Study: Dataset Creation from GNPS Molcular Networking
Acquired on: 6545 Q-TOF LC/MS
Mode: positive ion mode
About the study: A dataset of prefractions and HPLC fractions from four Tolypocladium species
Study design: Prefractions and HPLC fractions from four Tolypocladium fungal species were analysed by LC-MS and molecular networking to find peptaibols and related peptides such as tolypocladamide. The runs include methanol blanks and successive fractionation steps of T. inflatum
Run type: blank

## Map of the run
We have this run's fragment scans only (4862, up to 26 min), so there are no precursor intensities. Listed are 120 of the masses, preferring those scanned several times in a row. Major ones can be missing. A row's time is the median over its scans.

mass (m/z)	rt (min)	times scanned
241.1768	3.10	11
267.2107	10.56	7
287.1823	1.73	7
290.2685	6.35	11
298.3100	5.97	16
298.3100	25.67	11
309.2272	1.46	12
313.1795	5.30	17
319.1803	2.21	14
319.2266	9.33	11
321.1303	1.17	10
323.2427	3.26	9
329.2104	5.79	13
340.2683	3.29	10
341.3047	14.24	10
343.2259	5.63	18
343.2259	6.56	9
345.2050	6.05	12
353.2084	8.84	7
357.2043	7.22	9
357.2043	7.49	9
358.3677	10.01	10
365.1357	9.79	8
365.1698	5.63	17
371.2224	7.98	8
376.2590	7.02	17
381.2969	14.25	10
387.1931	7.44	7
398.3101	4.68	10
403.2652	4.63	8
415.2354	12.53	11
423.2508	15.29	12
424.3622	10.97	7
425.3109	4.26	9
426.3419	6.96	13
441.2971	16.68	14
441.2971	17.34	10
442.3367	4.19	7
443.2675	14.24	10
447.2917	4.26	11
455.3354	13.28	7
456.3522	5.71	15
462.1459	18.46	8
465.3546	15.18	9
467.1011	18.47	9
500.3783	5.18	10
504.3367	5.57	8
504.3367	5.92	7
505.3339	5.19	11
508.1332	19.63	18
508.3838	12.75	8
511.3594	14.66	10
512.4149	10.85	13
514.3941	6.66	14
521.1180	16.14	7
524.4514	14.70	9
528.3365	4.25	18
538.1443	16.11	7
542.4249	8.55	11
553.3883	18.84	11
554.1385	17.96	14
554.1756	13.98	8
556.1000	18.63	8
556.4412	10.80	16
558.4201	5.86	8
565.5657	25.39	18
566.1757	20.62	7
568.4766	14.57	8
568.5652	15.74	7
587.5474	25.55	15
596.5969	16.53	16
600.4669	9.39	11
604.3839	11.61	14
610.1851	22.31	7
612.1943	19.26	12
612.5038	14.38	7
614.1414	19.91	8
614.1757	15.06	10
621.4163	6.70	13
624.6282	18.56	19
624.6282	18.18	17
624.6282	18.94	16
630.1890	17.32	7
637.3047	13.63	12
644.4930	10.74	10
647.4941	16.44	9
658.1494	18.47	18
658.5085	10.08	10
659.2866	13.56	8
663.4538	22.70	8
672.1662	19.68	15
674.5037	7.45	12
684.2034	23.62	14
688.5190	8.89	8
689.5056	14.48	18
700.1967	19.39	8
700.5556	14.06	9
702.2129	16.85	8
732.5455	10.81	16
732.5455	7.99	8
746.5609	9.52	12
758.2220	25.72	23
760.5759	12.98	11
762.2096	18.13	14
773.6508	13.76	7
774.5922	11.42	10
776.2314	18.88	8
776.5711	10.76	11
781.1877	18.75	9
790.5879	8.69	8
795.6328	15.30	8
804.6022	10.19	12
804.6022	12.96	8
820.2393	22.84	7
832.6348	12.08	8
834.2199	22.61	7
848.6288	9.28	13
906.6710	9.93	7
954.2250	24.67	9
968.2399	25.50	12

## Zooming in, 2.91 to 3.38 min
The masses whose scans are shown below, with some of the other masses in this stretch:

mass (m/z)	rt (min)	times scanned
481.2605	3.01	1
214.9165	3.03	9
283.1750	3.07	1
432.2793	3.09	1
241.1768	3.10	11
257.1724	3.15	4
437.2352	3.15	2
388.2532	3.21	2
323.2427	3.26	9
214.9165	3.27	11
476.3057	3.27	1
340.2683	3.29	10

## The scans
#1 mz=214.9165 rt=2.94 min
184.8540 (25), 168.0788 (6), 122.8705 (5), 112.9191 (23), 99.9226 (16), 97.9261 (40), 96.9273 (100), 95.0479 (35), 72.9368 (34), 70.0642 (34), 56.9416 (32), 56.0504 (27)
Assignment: Likely inorganic or metal-containing ion.

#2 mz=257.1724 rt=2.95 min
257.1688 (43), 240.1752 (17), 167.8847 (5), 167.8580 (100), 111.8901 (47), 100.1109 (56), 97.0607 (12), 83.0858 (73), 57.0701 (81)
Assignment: Small ions: 57.0701 C4H9+. No formula scored well. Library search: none.

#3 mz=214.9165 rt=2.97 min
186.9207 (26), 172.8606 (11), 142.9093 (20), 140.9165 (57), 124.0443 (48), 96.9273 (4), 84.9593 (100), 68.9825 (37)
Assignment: Likely inorganic or metal-containing ion.

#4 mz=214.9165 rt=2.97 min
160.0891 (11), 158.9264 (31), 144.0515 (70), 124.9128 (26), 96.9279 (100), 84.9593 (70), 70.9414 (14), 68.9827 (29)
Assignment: Likely inorganic or metal-containing ion.

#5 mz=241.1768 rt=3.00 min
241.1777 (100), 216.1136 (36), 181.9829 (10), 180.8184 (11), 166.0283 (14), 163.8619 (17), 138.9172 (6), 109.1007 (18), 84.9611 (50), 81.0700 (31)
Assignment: Tentative composition C12H26NaO3+.

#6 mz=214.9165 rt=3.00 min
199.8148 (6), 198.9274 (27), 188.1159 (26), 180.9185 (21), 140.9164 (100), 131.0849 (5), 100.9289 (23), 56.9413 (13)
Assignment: Likely inorganic or metal-containing ion.

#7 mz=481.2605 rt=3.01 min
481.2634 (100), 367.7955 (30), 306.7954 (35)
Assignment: Tentative composition C20H42NaO11+. This ion alone may not settle the call.

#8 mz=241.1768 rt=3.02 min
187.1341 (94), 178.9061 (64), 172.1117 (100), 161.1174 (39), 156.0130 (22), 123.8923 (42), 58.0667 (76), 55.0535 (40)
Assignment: Small ions: 161.1174 C8H17O3+. No formula scored well. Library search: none.

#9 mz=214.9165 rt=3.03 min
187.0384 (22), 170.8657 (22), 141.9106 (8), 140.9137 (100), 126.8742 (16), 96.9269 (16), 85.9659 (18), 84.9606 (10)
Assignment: Likely inorganic or metal-containing ion.

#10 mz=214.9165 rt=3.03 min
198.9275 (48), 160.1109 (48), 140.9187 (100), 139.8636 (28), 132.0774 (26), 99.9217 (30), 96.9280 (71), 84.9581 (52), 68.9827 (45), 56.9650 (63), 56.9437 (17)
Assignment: Likely inorganic or metal-containing ion.

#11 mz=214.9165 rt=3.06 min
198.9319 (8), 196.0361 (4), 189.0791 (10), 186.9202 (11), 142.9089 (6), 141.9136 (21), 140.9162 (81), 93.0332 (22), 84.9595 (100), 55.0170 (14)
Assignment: Likely inorganic or metal-containing ion.

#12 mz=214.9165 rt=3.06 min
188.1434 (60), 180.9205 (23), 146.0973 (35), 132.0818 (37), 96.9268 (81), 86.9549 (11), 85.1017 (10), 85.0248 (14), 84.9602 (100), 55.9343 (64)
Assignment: Tentative composition C3H2Cl2N2O3P+. This scan alone may not settle the call. Some main peaks are unassigned, so the spectrum may be mixed.

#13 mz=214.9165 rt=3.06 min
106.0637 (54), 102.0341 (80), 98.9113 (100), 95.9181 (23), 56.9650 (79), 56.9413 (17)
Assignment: Likely inorganic or metal-containing ion.

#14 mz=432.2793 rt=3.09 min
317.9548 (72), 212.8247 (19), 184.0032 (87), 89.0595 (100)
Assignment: Tentative composition C18H42NO10+. This scan alone may not settle the call.

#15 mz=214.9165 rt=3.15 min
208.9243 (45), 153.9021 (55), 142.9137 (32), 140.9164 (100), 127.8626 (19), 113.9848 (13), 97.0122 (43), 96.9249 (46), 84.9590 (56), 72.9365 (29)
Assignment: Likely inorganic or metal-containing ion.

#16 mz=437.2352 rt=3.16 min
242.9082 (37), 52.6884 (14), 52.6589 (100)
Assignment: The ion is C18H38NaO10+. This ion alone may not settle the call. Some main peaks are unassigned, so the spectrum may be mixed.

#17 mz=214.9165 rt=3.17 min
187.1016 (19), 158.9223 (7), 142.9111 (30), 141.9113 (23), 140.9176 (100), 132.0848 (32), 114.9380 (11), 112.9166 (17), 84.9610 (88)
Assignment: Likely inorganic or metal-containing ion.

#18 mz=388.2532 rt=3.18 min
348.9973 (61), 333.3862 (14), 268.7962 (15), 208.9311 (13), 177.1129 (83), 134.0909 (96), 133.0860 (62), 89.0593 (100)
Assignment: [M+NH4]+ of C16H34O9, probably Octaethylene glycol, OCCOCCOCCOCCOCCOCCOCCOCCO.
Peaks: 177.1129 C8H17O4+ (*CCOCCOCCOCCO); 133.0860 C6H13O3+ (*CCOCCOCCO); 89.0593 C4H9O2+ (*CCOCCO)
Ranked candidates for C16H34O9 [M+NH4]+: Octaethylene glycol, OCCOCCOCCOCCOCCOCCOCCOCCO 75%; something else 25%

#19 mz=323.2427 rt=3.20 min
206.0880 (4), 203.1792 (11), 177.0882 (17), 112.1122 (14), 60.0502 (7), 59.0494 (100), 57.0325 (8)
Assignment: The ion is C16H35O6+. This ion alone may not settle the call.
Peaks: 203.1792 C15H23+; 59.0494 C3H7O+; 57.0325 C3H5O+

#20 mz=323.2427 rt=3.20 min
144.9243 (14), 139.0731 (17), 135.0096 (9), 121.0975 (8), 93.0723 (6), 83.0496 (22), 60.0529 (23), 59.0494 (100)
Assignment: The ion is C16H35O6+. This ion alone may not settle the call.
Peaks: 83.0496 C5H7O+; 59.0494 C3H7O+

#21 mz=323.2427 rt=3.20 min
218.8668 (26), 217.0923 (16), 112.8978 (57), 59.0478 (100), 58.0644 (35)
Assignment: The ion is C16H35O6+. This ion alone may not settle the call. Some main peaks are unassigned, so the spectrum may be mixed.

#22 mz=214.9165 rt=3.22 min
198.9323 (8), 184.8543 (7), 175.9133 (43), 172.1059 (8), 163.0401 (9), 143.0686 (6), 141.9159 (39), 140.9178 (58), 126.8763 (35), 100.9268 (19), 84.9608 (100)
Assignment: Likely inorganic or metal-containing ion.

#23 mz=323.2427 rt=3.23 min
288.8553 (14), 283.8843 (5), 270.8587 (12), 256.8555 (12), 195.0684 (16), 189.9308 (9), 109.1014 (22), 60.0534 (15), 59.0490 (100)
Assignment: The ion is C16H35O6+. This ion alone may not settle the call.
Peaks: 109.1014 C8H13+; 59.0490 C3H7O+

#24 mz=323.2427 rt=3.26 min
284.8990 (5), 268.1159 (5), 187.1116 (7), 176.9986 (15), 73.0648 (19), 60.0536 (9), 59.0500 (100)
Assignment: The ion is C16H35O6+. This ion alone may not settle the call.
Peaks: 73.0648 C4H9O+; 59.0500 C3H7O+

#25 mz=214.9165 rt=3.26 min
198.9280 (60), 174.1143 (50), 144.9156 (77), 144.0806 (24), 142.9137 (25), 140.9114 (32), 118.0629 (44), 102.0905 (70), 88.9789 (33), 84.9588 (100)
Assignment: Likely inorganic or metal-containing ion.

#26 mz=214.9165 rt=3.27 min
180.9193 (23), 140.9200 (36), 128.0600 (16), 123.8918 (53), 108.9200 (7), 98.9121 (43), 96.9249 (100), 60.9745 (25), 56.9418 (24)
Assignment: Likely inorganic or metal-containing ion.

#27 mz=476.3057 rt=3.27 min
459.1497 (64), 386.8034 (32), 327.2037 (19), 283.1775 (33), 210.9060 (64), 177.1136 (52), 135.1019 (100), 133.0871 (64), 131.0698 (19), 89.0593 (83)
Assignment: Tentative composition C20H46NO11+.
Peaks: 327.2037 C17H29NO5+•; 177.1136 C11H15NO+•; 135.1019 C6H15O3+; 131.0698 C6H11O3+; 89.0593 C4H9O2+

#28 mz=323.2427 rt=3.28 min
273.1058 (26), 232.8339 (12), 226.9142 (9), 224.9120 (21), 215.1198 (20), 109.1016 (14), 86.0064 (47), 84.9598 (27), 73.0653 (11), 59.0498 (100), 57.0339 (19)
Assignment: The ion is C16H35O6+. This ion alone may not settle the call. Some main peaks are unassigned, so the spectrum may be mixed.

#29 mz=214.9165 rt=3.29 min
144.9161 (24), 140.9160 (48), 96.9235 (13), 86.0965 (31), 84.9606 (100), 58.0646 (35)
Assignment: Likely inorganic or metal-containing ion.

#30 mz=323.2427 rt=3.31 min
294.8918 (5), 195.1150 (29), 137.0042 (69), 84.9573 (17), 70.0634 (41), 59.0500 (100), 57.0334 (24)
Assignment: Small ions: 59.0500 C3H7O+, 57.0334 C3H5O+. No formula scored well. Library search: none.

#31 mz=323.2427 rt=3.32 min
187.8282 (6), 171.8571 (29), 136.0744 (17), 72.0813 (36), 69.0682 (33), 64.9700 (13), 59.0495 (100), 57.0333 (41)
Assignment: The ion is C16H35O6+. This ion alone may not settle the call.
Peaks: 59.0495 C3H7O+; 57.0333 C3H5O+

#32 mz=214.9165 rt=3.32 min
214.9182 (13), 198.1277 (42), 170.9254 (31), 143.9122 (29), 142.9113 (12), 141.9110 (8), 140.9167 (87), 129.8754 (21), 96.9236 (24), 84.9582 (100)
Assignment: Likely inorganic or metal-containing ion.

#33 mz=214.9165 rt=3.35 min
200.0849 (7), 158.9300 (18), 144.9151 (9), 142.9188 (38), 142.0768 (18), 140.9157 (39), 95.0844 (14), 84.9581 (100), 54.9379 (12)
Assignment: Likely inorganic or metal-containing ion.

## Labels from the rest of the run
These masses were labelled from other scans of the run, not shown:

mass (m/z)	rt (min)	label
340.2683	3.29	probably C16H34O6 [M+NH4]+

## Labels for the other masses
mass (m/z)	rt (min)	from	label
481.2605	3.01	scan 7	tentatively C20H42NaO11+
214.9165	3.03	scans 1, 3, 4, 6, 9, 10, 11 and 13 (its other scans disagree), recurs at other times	probably an inorganic or metal-containing ion (perhaps background, or a peak's tail)
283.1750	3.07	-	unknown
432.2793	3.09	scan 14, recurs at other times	tentatively C18H42NO10+ (perhaps background, or a peak's tail)
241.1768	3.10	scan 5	tentatively C12H26NaO3+
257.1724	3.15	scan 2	unknown
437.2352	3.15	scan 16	probably C18H38NaO10+ (the spectrum may be mixed)
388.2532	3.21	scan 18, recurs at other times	likely Octaethylene glycol, C16H34O9 [M+NH4]+, usually a lab contaminant (perhaps background, or a peak's tail)
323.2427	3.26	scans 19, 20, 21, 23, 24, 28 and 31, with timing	probably [M+H]+ of the molecule that gives 340.2683 (C16H34O6)
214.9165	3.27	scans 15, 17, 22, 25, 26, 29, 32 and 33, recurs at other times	probably an inorganic or metal-containing ion (perhaps background, or a peak's tail)
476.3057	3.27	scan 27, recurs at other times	tentatively C20H46NO11+ (perhaps background, or a peak's tail)

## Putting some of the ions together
- At 3.29 min, 2 masses probably come from one molecule, C16H34O6: 340.2683 [M+NH4]+ and 323.2427 [M+H]+.